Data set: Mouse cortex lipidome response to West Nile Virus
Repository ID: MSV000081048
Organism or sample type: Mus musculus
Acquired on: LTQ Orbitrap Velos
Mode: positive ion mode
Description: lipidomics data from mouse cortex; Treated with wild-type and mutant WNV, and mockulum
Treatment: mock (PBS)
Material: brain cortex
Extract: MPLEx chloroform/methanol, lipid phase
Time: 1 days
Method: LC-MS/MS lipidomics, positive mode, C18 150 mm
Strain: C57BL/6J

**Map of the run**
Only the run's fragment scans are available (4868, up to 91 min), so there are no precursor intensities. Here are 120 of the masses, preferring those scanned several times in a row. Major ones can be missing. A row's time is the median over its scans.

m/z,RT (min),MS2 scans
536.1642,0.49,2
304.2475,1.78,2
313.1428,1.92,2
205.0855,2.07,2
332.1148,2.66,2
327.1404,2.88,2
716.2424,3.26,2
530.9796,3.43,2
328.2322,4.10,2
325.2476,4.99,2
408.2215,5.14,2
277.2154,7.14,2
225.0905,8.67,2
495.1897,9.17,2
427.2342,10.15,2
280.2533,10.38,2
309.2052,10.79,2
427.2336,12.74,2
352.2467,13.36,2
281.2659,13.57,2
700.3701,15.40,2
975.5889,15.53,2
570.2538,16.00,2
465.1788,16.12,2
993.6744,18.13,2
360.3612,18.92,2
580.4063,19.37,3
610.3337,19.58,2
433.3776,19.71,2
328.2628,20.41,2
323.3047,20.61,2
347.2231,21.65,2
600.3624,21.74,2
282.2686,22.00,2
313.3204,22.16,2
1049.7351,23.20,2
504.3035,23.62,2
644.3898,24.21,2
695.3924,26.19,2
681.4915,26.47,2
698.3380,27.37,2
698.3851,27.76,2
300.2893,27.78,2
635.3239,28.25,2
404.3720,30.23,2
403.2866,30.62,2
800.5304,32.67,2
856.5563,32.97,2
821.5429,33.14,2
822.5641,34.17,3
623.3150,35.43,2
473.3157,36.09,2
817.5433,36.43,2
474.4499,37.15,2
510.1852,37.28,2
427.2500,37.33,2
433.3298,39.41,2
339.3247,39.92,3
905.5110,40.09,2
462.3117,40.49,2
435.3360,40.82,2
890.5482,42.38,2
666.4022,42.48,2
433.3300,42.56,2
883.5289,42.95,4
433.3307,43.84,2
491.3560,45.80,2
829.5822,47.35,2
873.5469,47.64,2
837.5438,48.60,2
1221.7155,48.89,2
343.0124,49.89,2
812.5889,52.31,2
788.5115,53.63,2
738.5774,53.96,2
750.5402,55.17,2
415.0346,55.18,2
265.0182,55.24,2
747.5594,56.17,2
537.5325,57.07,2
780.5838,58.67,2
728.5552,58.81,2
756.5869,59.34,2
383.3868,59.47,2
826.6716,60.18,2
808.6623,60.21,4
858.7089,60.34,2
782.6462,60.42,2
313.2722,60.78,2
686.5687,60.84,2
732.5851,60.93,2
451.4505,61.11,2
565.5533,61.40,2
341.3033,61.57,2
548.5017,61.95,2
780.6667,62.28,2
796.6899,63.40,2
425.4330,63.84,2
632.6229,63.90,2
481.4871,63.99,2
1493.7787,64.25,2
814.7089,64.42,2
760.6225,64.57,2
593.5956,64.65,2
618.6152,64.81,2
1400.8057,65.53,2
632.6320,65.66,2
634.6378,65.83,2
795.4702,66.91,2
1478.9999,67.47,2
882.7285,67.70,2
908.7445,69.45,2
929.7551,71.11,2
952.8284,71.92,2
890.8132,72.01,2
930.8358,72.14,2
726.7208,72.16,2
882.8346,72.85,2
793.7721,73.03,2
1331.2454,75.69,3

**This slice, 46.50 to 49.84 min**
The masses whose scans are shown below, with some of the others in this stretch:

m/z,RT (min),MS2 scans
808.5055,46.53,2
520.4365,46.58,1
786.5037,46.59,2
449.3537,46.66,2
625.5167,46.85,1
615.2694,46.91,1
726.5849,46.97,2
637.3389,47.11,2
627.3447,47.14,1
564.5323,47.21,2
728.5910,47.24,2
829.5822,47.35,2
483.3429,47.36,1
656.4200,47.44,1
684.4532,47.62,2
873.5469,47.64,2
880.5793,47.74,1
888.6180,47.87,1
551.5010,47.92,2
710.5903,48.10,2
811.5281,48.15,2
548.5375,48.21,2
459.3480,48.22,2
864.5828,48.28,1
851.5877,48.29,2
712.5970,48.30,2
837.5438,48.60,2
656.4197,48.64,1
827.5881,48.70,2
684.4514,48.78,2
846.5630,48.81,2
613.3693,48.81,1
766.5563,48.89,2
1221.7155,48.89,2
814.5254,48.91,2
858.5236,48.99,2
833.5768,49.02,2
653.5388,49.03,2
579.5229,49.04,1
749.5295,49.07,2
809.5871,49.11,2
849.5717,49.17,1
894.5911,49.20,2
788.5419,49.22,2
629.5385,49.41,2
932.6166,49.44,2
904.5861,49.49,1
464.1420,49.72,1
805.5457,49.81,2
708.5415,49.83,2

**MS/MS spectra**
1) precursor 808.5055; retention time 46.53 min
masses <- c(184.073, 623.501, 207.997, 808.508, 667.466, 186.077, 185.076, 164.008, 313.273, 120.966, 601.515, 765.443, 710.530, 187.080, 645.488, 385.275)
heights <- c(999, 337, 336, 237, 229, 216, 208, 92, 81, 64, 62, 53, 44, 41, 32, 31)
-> Fragments are those of a phosphatidylserine. Mass fits PS 38:6, C44H74NO10P, as [M+H]+.
Fragment ions: 313.273: C19H37O3+; 667.466: C38H68O7P+; 808.508: C44H75NO10P+ precursor

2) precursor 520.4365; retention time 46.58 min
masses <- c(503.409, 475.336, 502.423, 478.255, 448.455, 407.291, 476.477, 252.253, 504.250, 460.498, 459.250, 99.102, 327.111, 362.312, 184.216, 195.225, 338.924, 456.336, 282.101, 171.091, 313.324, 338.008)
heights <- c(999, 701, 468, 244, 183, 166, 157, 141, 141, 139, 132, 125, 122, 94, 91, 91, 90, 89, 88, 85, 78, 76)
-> Precursor loses NH3 to 503.409. By mass alone: 171.091 C11H11N2+. No confident formula. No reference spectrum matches.

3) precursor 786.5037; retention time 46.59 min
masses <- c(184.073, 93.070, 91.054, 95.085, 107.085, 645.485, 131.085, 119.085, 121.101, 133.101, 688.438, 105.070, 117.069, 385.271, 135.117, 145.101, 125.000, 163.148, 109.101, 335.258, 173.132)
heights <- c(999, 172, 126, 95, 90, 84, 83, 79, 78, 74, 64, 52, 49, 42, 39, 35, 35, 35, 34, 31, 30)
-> Ion formula C45H73NO8P+; adduct and structure open. Class: Glycerophospholipids.
Fragment ions: 91.054: C7H7+; 93.070: C7H9+; 95.085: C7H11+; 105.070: C8H9+; 107.085: C8H11+; 117.069: C9H9+; 119.085: C9H11+; 121.101: C9H13+; 131.085: C10H11+; 133.101: C10H13+; 184.073: C5H15NO4P+

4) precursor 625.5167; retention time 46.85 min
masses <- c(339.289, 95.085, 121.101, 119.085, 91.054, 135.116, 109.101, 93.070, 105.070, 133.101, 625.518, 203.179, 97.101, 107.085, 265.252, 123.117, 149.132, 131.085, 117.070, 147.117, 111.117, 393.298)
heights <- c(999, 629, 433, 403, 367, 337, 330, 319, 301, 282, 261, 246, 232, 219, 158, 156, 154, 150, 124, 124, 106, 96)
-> C41H69O4+; most likely C41H70O5 as [M+H-H2O]+. No structure assigned. Class: Glycerolipids.
Fragment ions: 91.054: C7H7+; 93.070: C7H9+; 95.085: C7H11+; 97.101: C7H13+; 105.070: C8H9+; 107.085: C8H11+; 109.101: C8H13+; 111.117: C8H15+; 117.070: C9H9+; 119.085: C9H11+; 121.101: C9H13+; 123.117: C9H15+; 131.085: C10H11+; 133.101: C10H13+; 135.116: C10H15+; 147.117: C11H15+; 149.132: C11H17+; 203.179: C15H23+; 265.252: C18H33O+; 339.289: C21H39O3+; 393.298: C24H41O4+; 625.518: C41H69O4+ precursor

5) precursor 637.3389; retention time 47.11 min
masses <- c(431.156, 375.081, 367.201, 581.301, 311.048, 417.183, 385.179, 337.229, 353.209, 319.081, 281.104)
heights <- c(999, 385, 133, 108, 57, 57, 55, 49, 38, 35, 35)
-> Formula only (level 4): C36H41FN8O2, [M+H]+.
Fragment ions: 337.229: C19H30FN2O2+; 367.201: C15H24FN8O2+; 385.179: C19H22FN6O2+; 431.156: C29H20FN2O+; 581.301: C34H38FN6O2+ loss of C2H4N2

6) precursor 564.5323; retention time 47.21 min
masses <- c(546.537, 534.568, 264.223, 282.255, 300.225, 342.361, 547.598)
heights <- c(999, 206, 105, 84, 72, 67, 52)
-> Ion formula probably C36H70NO3+. A better scan would help confirm this. Much of the strong signal is not assigned to this ion.

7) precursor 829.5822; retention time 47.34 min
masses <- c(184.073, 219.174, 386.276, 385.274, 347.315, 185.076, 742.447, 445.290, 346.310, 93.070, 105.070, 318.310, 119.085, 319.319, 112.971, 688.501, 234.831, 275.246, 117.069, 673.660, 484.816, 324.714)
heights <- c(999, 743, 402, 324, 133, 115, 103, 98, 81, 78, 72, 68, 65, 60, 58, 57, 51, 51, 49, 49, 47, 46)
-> By mass alone: 119.085 C9H11+, 105.070 C8H9+, 93.070 C7H9+. No confident formula. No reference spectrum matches.

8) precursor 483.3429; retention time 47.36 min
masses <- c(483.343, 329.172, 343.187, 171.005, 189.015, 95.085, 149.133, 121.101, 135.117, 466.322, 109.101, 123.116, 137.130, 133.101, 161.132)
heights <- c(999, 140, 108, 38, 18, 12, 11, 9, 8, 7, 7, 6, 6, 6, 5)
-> C29H48NaO4+; most likely C29H48O4 as [M+Na]+. No structure assigned. Class: Benzene and substituted derivatives.
Structure candidates for C29H48O4 [M+Na]+, most likely first: 27% 1-O-decyl 2-O-undecyl benzene-1,2-dicarboxylate, CCCCCCCCCCCOC(=O)c1ccccc1C(=O)OCCCCCCCCCC; 10% 1-O-decyl 2-O-(9-methyldecyl) benzene-1,2-dicarboxylate, CCCCCCCCCCOC(=O)c1ccccc1C(=O)OCCCCCCCCC(C)C; 7% CC(C)CCCCCCCCOC(=O)c1ccccc1C(=O)OCCCCCCCC(C)C; 5% 2-O-(8-methylnonyl) 1-O-undecyl benzene-1,2-dicarboxylate, CCCCCCCCCCCOC(=O)c1ccccc1C(=O)OCCCCCCCC(C)C; 51% something else
Fragment ions: 95.085: C7H11+; 109.101: C8H13+; 121.101: C9H13+; 123.116: C9H15+; 135.117: C10H15+; 149.133: C11H17+; 189.015: C8H6NaO4+; 329.172: C18H26NaO4+; 343.187: C19H28NaO4+; 483.343: C29H48NaO4+ precursor

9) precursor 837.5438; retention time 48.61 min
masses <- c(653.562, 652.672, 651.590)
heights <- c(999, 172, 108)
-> Ion formula C46H79NO10P+; adduct and structure open. What was isolated is the M+1 isotope of that ion.

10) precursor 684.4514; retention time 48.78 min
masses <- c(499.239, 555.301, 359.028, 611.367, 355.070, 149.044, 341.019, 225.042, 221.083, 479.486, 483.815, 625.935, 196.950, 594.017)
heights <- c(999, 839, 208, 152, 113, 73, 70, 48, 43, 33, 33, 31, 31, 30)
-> Likely siloxane background ion.

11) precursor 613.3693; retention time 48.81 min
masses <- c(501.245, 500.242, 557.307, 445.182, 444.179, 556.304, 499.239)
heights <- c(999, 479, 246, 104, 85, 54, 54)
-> Precursor loses C4H8 to 557.307. Candidate ion formulas, none certain: C36H53O8+, score 0.13. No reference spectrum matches.

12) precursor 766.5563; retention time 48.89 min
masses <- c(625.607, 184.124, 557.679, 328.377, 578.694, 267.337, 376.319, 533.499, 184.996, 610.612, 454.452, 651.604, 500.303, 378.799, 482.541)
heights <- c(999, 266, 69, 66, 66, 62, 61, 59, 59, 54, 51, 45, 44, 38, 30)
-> Ion formula probably C40H81NO10P+. Much of the strong signal is not assigned to this ion.

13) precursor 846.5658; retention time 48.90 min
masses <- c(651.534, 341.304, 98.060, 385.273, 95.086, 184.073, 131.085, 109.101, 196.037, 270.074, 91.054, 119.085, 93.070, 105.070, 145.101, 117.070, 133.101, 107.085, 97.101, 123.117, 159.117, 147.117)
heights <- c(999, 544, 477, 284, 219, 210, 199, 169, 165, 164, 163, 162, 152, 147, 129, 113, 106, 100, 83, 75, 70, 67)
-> By mass alone: 159.117 C12H15+, 147.117 C11H15+, 145.101 C11H13+, 133.101 C10H13+, 131.085 C10H11+, 123.117 C9H15+, 119.085 C9H11+, 117.070 C9H9+, 109.101 C8H13+, 107.085 C8H11+, 105.070 C8H9+, 98.060 C5H8NO+, 97.101 C7H13+, 95.086 C7H11+, 93.070 C7H9+, 91.054 C7H7+. No confident formula. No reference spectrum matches.

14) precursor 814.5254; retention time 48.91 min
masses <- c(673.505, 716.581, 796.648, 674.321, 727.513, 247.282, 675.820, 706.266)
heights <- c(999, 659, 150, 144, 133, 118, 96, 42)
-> Ion formula probably C47H75NO8P+. What was isolated is the M+2 isotope of that ion.

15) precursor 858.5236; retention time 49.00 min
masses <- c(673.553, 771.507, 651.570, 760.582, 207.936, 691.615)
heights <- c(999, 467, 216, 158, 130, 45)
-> C46H78NNaO10P+; most likely C46H78NO10P as [M+Na]+. No structure assigned. Class: Glycerophospholipids. A better scan would help confirm this.
Fragment ions: 673.553: C44H74NaO3+

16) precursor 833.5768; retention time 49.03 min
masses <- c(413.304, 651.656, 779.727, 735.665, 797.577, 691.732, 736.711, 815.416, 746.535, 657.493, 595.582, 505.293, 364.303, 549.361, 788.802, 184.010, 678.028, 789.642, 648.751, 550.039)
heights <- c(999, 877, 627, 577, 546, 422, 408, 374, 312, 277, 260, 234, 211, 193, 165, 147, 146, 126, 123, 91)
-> Ion formula probably C47H82N2O8P+. A better scan would help confirm this.

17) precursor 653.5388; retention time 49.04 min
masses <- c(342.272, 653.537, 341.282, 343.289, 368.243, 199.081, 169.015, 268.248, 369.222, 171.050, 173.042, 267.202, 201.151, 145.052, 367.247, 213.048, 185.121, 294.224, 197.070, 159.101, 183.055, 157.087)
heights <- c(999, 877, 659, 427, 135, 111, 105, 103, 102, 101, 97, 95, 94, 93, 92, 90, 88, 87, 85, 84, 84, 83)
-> Ion formula probably C43H71O4+. What was isolated is the M+2 isotope of that ion.

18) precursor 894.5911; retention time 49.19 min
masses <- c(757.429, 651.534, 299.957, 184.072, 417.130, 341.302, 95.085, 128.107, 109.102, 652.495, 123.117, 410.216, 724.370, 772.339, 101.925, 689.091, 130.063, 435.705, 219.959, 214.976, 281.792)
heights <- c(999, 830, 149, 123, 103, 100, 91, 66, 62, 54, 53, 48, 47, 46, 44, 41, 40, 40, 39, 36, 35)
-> By mass alone: 123.117 C9H15+, 95.085 C7H11+. No confident formula. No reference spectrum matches.

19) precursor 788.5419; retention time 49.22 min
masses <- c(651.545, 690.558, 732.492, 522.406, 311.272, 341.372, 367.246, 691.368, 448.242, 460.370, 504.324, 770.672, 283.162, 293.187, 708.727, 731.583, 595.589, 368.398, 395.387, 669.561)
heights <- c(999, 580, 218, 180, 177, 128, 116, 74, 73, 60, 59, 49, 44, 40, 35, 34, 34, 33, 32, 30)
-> Probably PS 36:2, C42H78NO10P, as [M+H]+.
Fragment ions: 293.187: C14H30O4P+; 311.272: C23H35+; 367.246: C21H35O5+; 522.406: C31H57NO3P+; 651.545: C40H76O4P+

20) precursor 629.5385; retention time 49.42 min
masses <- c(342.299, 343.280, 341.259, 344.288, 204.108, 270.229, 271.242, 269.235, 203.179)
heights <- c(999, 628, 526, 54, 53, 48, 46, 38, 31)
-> Ion formula probably C41H71O4+. What was isolated is the M+2 isotope of that ion.

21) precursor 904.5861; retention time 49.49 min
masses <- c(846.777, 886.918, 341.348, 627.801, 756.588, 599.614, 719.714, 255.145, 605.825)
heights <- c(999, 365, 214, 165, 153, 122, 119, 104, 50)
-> Ion formula probably C47H87NO13P+. Much of the strong signal is not assigned to this ion.

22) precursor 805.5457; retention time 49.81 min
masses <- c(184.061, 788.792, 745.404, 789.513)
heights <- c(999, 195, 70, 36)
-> Tentatively the lipid PE 40:8 (C45H74NO8P, [M+NH4]+).
Fragment ions: 184.061: C8H10NO4+

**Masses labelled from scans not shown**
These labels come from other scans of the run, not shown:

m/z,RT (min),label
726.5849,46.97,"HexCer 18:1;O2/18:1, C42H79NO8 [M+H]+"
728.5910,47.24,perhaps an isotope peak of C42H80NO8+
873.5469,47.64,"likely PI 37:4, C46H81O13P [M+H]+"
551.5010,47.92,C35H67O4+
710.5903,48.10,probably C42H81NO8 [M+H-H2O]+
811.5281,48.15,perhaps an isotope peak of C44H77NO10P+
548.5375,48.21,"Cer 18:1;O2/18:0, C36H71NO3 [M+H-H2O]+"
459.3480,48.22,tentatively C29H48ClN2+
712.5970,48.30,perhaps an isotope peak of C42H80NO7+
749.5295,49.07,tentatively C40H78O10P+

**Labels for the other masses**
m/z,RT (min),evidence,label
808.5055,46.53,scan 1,"PS 38:6, C44H74NO10P [M+H]+"
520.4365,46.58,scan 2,unknown
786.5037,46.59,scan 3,C45H73NO8P+
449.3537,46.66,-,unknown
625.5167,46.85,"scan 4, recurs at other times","probably C41H70O5 [M+H-H2O]+ (perhaps background, or a peak's tail)"
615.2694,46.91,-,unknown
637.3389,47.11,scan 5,probably C36H41FN8O2 [M+H]+
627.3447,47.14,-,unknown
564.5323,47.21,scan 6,tentatively C36H70NO3+ (the spectrum may be mixed)
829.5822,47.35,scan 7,unknown
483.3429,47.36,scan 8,probably C29H48O4 [M+Na]+
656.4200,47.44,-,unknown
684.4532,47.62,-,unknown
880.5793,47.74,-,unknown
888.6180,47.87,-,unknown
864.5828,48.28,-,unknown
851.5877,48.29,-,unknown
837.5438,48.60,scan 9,perhaps an isotope peak of C46H79NO10P+
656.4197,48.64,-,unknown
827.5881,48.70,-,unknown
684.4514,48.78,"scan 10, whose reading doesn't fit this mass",unknown
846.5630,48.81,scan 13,unknown
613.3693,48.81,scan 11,unknown
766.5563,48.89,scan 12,tentatively C40H81NO10P+ (the spectrum may be mixed)
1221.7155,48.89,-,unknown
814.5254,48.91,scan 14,perhaps an isotope peak of C47H75NO8P+
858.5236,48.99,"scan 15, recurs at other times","probably C46H78NO10P [M+Na]+ (perhaps background, or a peak's tail)"
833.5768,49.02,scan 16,tentatively C47H82N2O8P+
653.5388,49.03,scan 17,perhaps an isotope peak of C43H71O4+
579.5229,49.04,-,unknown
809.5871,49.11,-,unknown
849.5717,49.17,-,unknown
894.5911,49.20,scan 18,unknown
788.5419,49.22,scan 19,"likely PS 36:2, C42H78NO10P [M+H]+"
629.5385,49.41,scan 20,perhaps an isotope peak of C41H71O4+
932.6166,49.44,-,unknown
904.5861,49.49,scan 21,tentatively C47H87NO13P+ (the spectrum may be mixed)
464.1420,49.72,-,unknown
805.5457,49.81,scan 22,"tentatively PE 40:8, C45H74NO8P [M+NH4]+"
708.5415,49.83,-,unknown